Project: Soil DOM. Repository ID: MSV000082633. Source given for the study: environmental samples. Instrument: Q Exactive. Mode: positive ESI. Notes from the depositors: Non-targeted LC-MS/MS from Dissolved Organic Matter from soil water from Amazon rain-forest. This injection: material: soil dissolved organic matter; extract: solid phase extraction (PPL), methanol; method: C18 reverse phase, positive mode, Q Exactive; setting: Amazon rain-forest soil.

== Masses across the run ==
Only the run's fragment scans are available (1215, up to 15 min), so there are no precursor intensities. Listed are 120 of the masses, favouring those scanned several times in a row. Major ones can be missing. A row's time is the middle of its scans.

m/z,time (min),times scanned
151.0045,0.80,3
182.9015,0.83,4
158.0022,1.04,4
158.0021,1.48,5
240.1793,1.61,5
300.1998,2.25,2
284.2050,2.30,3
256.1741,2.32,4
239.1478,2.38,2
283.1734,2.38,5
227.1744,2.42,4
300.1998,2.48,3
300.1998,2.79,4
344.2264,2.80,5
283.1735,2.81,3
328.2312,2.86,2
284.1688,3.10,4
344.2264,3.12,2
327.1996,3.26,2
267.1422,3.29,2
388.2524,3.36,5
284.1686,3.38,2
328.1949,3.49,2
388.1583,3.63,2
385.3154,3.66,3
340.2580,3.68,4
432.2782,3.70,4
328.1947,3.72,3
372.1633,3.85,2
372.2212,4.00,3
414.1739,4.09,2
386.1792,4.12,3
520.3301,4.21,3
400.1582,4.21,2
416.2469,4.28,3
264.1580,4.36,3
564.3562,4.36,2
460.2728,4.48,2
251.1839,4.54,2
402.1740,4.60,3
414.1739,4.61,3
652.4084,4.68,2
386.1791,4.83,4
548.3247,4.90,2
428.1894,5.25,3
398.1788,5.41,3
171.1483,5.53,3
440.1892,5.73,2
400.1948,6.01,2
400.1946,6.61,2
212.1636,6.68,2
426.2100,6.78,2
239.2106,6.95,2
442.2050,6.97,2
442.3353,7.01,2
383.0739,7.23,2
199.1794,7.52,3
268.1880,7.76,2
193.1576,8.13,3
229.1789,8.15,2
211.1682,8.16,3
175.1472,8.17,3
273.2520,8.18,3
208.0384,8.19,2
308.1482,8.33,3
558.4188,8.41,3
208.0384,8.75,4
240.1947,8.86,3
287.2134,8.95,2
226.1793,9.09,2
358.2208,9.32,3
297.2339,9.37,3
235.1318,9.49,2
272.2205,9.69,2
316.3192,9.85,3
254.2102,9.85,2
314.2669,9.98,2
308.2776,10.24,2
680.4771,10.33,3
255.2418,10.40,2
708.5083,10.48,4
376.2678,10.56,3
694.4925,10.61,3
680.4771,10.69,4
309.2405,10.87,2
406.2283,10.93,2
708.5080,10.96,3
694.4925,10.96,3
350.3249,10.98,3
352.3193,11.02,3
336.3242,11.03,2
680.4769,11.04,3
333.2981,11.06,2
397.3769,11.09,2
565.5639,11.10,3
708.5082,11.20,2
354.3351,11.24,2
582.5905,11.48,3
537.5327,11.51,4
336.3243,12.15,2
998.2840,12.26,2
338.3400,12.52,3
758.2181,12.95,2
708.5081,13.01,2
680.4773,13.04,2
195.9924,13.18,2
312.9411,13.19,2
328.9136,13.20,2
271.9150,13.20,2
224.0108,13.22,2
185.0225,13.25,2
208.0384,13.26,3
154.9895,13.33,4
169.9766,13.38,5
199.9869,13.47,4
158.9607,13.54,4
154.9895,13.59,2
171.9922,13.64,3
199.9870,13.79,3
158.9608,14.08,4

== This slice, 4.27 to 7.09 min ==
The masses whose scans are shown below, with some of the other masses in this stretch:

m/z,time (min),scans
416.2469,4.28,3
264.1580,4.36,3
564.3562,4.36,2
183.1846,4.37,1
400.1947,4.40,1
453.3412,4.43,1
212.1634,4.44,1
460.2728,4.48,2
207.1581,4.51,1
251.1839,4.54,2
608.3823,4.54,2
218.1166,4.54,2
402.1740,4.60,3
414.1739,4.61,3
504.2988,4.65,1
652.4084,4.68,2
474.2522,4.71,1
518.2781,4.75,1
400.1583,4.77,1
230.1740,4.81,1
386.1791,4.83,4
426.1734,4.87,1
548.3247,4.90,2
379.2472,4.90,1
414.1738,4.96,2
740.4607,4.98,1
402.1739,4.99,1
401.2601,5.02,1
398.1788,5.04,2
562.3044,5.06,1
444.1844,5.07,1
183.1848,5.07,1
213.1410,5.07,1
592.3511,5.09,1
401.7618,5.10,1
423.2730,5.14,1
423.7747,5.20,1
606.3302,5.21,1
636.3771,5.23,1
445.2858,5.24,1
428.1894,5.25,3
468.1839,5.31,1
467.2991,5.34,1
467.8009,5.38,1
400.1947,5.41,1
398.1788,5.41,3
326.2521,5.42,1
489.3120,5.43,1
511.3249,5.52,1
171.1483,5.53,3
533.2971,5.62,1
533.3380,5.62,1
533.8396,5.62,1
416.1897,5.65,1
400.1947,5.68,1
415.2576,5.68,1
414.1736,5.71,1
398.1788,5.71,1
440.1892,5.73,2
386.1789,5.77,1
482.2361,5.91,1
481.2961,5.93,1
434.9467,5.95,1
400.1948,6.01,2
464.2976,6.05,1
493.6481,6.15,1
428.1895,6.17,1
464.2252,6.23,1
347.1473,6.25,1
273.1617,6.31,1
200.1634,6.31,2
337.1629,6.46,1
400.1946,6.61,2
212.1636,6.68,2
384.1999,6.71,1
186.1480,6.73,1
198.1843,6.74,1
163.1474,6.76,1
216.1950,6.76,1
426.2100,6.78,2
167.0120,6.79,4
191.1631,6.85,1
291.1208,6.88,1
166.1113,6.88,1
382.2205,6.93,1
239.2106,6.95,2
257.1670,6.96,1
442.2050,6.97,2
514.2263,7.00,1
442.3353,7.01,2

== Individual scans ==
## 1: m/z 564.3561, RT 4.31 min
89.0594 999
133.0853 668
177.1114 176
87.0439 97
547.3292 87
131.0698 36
Assigned product ions: 177.1114 C8H17O4+, 133.0853 C6H13O3+, 89.0594 C4H9O2+. [M+NH4]+, C24H50O13, OCCOCCOCCOCCOCCOCCOCCOCCOCCOCCOCCOCCO, dodecaethylene glycol [level 2] Isomers are not excluded. Class: Organic oxygen compounds > Organooxygen compounds.

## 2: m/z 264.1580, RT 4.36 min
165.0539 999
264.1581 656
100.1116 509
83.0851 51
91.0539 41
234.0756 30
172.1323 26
Assigned product ions: 165.0539 C9H9O3+, 100.1116 C6H14N+, 91.0539 C7H7+, 83.0851 C6H11+. Composition C15H22NO3+; not identified further. Confidence 1.00.

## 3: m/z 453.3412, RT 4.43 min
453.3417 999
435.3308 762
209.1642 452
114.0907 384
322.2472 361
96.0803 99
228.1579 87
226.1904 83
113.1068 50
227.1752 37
Peaks explained: 435.3308 C24H43N4O3+, 209.1642 C12H21N2O+, 114.0907 C6H12NO+. Composition C24H45N4O4+; not identified further. Confidence 0.99. Class: Lactams.

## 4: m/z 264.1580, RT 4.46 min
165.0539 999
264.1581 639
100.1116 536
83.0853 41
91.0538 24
Fragment formulas: 165.0539 C9H9O3+, 100.1116 C6H14N+, 83.0853 C6H11+. C15H22NO3+; most likely C15H21NO3 as [M+H]+. No structure assigned. Confidence 0.97.

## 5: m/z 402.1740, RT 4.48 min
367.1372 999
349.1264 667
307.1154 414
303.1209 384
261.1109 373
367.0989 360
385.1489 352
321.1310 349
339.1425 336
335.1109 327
C18H28NO9+; most likely C18H24O9 as [M+NH4]+. No structure assigned. Confidence 0.95.

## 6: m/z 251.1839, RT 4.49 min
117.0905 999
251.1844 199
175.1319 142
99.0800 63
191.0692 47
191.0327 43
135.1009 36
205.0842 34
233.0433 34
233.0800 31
C12H27O5+; most likely C12H26O5 as [M+H]+. No structure assigned. Confidence 0.97. Class: Organooxygen compounds.
Chance of each structure for C12H26O5 [M+H]+:
  CC(O)COCC(C)OC(C)COCC(C)O, p=29%
  Tetrapropylene glycol, CC(O)COC(C)COC(C)COC(C)CO, p=18%
  CC(O)COC(C)COCC(C)OCC(C)O, p=17%
  1-[2-[2-(2-hydroxypropoxy)propoxy]propoxy]propan-2-ol, CC(O)COCC(C)OCC(C)OCC(C)O, p=9%
  3-[3-[3-(3-hydroxypropoxy)propoxy]propoxy]propan-1-ol, OCCCOCCCOCCCOCCCO, p=9%
  something else, p=18%

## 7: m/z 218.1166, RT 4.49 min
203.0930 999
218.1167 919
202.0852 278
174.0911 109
Assigned product ions: 202.0852 C12H12NO2+, 174.0911 C11H12NO+. Composition C13H16NO2+; not identified further. Confidence 1.00.
Chance of each structure:
  6,7-dimethoxy-1,2-dimethylisoquinolin-2-ium, COc1cc2cc[n+](C)c(C)c2cc1OC as [M]+, p=9%
  6,7-dimethoxy-1,3-dimethylisoquinoline, COc1cc2cc(C)nc(C)c2cc1OC as [M+H]+, p=7%
  something else, p=84%

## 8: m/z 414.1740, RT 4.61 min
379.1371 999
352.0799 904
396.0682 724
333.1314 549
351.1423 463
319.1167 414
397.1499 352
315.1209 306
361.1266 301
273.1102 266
Fragment formulas: 379.1371 C19H23O8+, 351.1423 C18H23O7+, 333.1314 C18H21O6+. C19H28NO9+; most likely C19H24O9 as [M+NH4]+. No structure assigned. Confidence 0.99.

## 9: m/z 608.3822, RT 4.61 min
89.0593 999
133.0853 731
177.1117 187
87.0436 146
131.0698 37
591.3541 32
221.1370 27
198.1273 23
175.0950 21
Assigned product ions: 221.1370 C10H21O5+, 177.1117 C8H17O4+, 133.0853 C6H13O3+, 89.0593 C4H9O2+, 87.0436 C4H7O2+. C26H54O14, [M+NH4]+: HO-PEG13-OH or an isomer (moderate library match). OCCOCCOCCOCCOCCOCCOCCOCCOCCOCCOCCOCCOCCO

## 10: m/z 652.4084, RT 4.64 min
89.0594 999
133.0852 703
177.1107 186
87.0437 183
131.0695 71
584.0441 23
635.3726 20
Fragments: 133.0852 C6H13O3+, 89.0594 C4H9O2+. Tentative: HO-PEG14-OH (C28H58O15, [M+NH4]+), OCCOCCOCCOCCOCCOCCOCCOCCOCCOCCOCCOCCOCCOCCO, or a close isomer.

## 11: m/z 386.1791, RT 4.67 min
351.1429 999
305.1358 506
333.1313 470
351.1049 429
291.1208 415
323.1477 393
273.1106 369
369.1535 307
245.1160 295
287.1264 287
C18H28NO8+; most likely C18H24O8 as [M+NH4]+. No structure assigned. Confidence 0.94.

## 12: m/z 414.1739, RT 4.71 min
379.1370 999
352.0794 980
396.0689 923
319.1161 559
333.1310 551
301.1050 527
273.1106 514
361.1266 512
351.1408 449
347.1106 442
C19H28NO9+; most likely C19H24O9 as [M+NH4]+. No structure assigned. Confidence 0.98.

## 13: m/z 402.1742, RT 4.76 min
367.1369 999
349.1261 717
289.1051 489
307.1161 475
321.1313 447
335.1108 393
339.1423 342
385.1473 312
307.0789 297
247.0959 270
Assigned ions: 367.1369 C18H23O8+, 349.1261 C18H21O7+, 335.1108 C17H19O7+, 321.1313 C17H21O6+, 307.1161 C16H19O6+, 289.1051 C16H17O5+. C18H28NO9+; most likely C18H24O9 as [M+NH4]+. No structure assigned. Confidence 0.96.

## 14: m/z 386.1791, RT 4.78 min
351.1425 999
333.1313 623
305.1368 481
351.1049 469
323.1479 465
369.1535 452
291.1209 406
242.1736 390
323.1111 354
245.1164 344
Assigned ions: 351.1425 C18H23O7+, 333.1313 C18H21O6+, 323.1479 C17H23O6+, 305.1368 C17H21O5+. Composition C18H28NO8+; not identified further. Confidence 1.00.

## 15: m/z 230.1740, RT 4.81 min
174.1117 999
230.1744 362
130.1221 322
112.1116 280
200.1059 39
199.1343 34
Mass differences fit C4H8 to 174.1117. Likely Icaridin, CCC(C)OC(=O)N1CCCCC1CCO (C12H23NO3, [M+H]+). Confidence 0.81. Class: Piperidines.
Chance of each structure for C12H23NO3 [M+H]+:
  Icaridin, CCC(C)OC(=O)N1CCCCC1CCO, p=81%
  something else, p=19%

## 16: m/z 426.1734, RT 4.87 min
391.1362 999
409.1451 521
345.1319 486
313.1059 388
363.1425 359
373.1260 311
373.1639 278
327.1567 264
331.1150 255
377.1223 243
Mass differences fit H2O + NH3 to 391.1362. Tentative composition C20H28NO9+. Another ion of the same compound would help confirm this. Confidence 0.78.

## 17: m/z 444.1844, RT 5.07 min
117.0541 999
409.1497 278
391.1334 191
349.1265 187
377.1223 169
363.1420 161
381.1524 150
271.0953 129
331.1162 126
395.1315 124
C20H30NO10+; most likely C20H26O10 as [M+NH4]+. No structure assigned. Confidence 0.94.

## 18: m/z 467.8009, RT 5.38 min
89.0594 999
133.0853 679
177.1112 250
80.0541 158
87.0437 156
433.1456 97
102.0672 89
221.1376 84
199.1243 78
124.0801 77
By mass alone: 133.0853 C6H13O3+, 89.0594 C4H9O2+, 87.0437 C4H7O2+.

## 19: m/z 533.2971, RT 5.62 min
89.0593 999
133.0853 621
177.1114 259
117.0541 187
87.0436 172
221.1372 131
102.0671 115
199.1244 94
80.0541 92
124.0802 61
Tentative composition C22H46NO13+. What was isolated is the M+1 isotope of that ion. Confidence 0.54.

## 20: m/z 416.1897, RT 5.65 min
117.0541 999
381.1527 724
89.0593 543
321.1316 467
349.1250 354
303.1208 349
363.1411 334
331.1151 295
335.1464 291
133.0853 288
C19H30NO9+; most likely C19H26O9 as [M+NH4]+. No structure assigned. Confidence 0.94.

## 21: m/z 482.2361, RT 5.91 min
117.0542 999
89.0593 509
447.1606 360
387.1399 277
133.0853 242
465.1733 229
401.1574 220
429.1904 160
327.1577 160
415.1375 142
C24H36NO9+; most likely C24H32O9 as [M+NH4]+. No structure assigned. This scan alone may not settle the call. Confidence 0.91.

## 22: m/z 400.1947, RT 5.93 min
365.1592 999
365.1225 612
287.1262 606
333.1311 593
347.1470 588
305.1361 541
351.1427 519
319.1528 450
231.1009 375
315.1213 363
C19H30NO8+; most likely C19H26O8 as [M+NH4]+. No structure assigned. Confidence 0.94.

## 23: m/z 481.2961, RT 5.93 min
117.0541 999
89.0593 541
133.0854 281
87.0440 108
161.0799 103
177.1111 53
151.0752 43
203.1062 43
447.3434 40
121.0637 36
By mass alone: 161.0799 C7H13O4+, 133.0854 C6H13O3+, 117.0541 C5H9O3+, 89.0593 C4H9O2+, 87.0440 C4H7O2+.

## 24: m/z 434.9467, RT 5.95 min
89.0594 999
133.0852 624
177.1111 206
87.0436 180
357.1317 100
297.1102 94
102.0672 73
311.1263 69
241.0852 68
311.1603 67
By mass alone: 133.0852 C6H13O3+, 89.0594 C4H9O2+, 87.0436 C4H7O2+.

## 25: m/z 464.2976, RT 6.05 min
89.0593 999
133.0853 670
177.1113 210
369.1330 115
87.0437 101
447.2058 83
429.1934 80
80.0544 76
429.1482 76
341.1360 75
By mass alone: 133.0853 C6H13O3+, 89.0593 C4H9O2+, 87.0437 C4H7O2+. Tentative formulas, best first: C26H42NO6+ 0.25.

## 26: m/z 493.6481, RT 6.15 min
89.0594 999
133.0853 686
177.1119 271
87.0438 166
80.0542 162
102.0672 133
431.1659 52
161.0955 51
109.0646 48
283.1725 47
By mass alone: 133.0853 C6H13O3+, 89.0594 C4H9O2+, 87.0438 C4H7O2+.

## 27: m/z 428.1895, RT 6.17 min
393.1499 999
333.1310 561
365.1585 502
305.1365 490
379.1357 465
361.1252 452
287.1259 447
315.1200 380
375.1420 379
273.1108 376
Fragments: 365.1585 C19H25O7+, 333.1310 C18H21O6+, 305.1365 C17H21O5+. C20H30NO9+; most likely C20H26O9 as [M+NH4]+. No structure assigned. Confidence 0.93.

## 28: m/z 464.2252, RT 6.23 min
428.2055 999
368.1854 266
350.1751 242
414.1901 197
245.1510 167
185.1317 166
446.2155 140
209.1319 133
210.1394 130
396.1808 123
Mass differences fit H2O to 446.2155, 2 H2O to 428.2055. C24H34NO8+; most likely C24H33NO8 as [M+H]+. No structure assigned. Confidence 0.76.

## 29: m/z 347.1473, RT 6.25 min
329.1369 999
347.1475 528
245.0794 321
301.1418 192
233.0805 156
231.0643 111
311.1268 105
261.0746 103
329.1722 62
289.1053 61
Fragments: 329.1369 C19H21O5+, 301.1418 C18H21O4+, 245.0794 C14H13O4+. C19H23O6+; most likely C19H22O6 as [M+H]+. No structure assigned. Confidence 0.95.

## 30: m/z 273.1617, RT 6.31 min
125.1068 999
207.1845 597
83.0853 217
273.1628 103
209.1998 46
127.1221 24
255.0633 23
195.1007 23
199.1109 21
Fragments: 209.1998 C13H25N2+, 207.1845 C13H23N2+, 125.1068 C7H13N2+, 83.0853 C6H11+. Tentative composition C13H25N2O2S+. Confidence 0.64.
Chance of each structure for C13H24N2O2S [M+H]+:
  (cyclohexylamino)-cyclohexyliminomethanesulfinic acid, O=S(O)C(=NC1CCCCC1)NC1CCCCC1, p=42%
  something else, p=58%

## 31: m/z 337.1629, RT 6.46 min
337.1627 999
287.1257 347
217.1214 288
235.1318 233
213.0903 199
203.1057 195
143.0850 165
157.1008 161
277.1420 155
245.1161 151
Mass differences fit C2H4O2 to 277.1420, C6H12O6 to 157.1008. Peaks explained: 287.1257 C17H19O4+, 235.1318 C14H19O3+, 217.1214 C14H17O2+. C18H25O6+; most likely C18H24O6 as [M+H]+. No structure assigned. Confidence 0.83.

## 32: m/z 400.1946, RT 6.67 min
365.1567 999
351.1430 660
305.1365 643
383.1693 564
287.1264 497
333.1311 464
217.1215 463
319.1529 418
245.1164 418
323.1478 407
Mass differences fit NH3 to 383.1693, H2O + NH3 to 365.1567. Fragments: 383.1693 C19H27O8+, 351.1430 C18H23O7+, 305.1365 C17H21O5+, 287.1264 C17H19O4+. C19H30NO8+; most likely C19H26O8 as [M+NH4]+. No structure assigned. Confidence 0.96.

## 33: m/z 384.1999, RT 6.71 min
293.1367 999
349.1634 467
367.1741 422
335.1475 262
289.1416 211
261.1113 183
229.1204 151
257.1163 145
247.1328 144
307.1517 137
Composition C19H30NO7+; not identified further. Confidence 0.99.

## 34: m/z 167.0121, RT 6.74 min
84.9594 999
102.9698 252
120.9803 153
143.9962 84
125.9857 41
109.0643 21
Likely inorganic or metal-containing ion. Confidence 0.80.

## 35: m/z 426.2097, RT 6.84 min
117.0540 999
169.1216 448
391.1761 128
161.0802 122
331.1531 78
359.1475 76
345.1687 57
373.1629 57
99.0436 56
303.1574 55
C21H32NO8+; most likely C21H28O8 as [M+NH4]+. No structure assigned. Confidence 0.82.

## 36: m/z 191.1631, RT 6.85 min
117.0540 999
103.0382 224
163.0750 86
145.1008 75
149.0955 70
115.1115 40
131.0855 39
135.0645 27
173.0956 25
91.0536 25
Not annotated.

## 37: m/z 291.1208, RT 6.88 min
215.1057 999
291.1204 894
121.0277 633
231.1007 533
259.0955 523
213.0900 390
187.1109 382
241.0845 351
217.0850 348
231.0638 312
Composition C16H19O5+; not identified further. Confidence 1.00.

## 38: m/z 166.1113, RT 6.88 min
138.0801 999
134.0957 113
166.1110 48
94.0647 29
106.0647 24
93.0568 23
Mass differences fit C2H4 to 138.0801. By mass alone: 134.0957 C9H12N+.

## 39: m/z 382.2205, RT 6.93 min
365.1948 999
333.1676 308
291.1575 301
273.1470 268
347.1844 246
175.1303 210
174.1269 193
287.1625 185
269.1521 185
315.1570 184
C20H32NO6+; most likely C20H28O6 as [M+NH4]+. No structure assigned. Confidence 0.99.

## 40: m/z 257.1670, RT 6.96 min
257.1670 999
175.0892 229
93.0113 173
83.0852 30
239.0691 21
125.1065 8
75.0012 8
C13H25N2OS+; most likely C13H24N2OS as [M+H]+. No structure assigned. Confidence 0.98.

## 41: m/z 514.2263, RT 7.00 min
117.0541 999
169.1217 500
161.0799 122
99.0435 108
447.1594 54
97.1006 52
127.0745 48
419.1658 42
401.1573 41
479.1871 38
Tentative composition C24H36NO11+. Confidence 0.58.

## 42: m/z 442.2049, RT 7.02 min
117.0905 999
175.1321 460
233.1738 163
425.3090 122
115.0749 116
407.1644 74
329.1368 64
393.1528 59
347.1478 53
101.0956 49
C21H32NO9+; most likely C21H28O9 as [M+NH4]+. No structure assigned. Confidence 0.96.

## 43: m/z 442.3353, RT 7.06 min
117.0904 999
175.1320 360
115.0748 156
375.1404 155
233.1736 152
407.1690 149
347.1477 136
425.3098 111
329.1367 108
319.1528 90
Mass differences fit NH3 to 425.3098. [M+NH4]+ of C21H44O8; probably PPG (7), CC(O)COC(C)COC(C)COC(C)COC(C)COC(C)COC(C)CO or a near isomer. Confidence 0.77. Class: Organooxygen compounds.
Chance of each structure for C21H44O8 [M+NH4]+:
  PPG (7), CC(O)COC(C)COC(C)COC(C)COC(C)COC(C)COC(C)CO, p=10%
  something else, p=90%

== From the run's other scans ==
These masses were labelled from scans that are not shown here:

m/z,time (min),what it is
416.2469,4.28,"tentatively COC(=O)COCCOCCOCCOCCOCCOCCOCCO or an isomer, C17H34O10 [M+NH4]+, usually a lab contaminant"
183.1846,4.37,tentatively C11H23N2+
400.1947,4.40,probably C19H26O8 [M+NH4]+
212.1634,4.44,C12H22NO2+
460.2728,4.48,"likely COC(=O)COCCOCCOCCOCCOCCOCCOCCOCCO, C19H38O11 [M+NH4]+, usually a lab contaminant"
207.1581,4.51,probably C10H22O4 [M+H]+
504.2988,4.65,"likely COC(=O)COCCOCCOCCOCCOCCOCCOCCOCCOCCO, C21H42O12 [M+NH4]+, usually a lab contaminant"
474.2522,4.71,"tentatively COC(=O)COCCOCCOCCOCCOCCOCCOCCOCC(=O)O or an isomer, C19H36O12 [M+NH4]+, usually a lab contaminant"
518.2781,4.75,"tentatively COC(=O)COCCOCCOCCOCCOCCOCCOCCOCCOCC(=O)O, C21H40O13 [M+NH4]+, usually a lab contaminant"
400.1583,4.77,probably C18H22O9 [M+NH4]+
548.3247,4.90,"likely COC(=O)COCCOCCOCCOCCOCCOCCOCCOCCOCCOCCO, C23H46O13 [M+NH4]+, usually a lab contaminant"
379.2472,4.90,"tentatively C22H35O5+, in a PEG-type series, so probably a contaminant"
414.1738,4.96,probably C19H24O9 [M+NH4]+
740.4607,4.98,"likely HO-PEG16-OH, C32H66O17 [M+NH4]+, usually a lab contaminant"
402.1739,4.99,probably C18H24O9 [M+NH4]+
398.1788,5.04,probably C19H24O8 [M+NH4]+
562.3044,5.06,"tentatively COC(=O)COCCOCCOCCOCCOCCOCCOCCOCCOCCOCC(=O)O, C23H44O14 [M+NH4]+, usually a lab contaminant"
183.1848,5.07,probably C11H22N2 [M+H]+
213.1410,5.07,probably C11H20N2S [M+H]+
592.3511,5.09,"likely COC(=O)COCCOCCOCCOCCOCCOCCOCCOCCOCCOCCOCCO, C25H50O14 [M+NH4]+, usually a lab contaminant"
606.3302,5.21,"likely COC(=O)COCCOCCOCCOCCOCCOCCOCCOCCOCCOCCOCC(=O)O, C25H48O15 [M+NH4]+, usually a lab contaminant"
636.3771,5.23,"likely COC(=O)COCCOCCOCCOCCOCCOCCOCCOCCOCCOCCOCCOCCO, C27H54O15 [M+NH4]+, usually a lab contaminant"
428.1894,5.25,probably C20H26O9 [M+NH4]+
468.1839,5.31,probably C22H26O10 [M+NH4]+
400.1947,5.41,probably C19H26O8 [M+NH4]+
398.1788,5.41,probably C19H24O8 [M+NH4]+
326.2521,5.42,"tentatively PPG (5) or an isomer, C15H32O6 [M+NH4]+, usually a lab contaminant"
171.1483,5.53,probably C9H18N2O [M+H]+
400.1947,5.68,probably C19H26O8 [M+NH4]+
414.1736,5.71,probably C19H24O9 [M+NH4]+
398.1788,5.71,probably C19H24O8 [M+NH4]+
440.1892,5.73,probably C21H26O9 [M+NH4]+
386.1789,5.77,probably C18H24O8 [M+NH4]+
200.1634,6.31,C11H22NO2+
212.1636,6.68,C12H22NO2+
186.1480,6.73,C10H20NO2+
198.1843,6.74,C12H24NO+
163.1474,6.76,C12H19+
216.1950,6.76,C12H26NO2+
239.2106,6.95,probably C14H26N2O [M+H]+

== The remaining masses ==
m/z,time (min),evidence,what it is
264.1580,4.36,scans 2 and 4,probably C15H21NO3 [M+H]+
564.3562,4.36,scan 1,"putatively dodecaethylene glycol, C24H50O13 [M+NH4]+, usually a lab contaminant"
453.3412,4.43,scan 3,C24H45N4O4+
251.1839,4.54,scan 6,probably C12H26O5 [M+H]+
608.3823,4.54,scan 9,"tentatively HO-PEG13-OH or an isomer, C26H54O14 [M+NH4]+, usually a lab contaminant"
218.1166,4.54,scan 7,C13H16NO2+
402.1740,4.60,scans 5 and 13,probably C18H24O9 [M+NH4]+
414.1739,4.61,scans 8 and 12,probably C19H24O9 [M+NH4]+
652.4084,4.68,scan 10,"tentatively HO-PEG14-OH or an isomer, C28H58O15 [M+NH4]+, usually a lab contaminant"
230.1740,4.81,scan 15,"likely Icaridin, C12H23NO3 [M+H]+"
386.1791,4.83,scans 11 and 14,probably C18H24O8 [M+NH4]+
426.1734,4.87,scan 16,tentatively C20H28NO9+
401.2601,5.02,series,"probably a PEG-type polymer or detergent, one of a series with steps of C2H4O"
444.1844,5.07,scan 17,probably C20H26O10 [M+NH4]+
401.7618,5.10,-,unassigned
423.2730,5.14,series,"probably a PEG-type polymer or detergent, one of a series with steps of C2H4O"
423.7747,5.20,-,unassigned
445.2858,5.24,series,"probably a PEG-type polymer or detergent, one of a series with steps of C2H4O"
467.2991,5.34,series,"probably a PEG-type polymer or detergent, one of a series with steps of C2H4O"
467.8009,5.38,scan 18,unassigned
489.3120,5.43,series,"probably a PEG-type polymer or detergent, one of a series with steps of C2H4O"
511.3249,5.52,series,"probably a PEG-type polymer or detergent, one of a series with steps of C2H4O"
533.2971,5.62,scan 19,perhaps an isotope peak of C22H46NO13+
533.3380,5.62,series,"probably a PEG-type polymer or detergent, one of a series with steps of C2H4O"
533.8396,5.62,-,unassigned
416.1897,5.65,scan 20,probably C19H26O9 [M+NH4]+
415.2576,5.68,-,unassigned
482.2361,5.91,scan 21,probably C24H32O9 [M+NH4]+
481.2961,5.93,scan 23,unassigned
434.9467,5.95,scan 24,unassigned
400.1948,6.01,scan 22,probably C19H26O8 [M+NH4]+
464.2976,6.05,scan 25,unassigned
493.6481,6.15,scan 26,unassigned
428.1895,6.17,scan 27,probably C20H26O9 [M+NH4]+
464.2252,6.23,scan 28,probably C24H33NO8 [M+H]+
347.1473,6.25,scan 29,probably C19H22O6 [M+H]+
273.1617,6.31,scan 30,tentatively C13H25N2O2S+
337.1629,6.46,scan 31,probably C18H24O6 [M+H]+
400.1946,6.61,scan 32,probably C19H26O8 [M+NH4]+
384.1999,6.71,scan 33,C19H30NO7+
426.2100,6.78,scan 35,probably C21H28O8 [M+NH4]+
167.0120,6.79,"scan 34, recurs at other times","probably an inorganic or metal-containing ion (perhaps background, or a peak's tail)"
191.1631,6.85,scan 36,unassigned
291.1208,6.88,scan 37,C16H19O5+
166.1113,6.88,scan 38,unassigned
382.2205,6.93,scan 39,probably C20H28O6 [M+NH4]+
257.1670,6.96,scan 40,probably C13H24N2OS [M+H]+
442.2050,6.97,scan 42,probably C21H28O9 [M+NH4]+
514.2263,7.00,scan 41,tentatively C24H36NO11+
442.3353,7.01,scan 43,"likely PPG (7) or an isomer, C21H44O8 [M+NH4]+, usually a lab contaminant"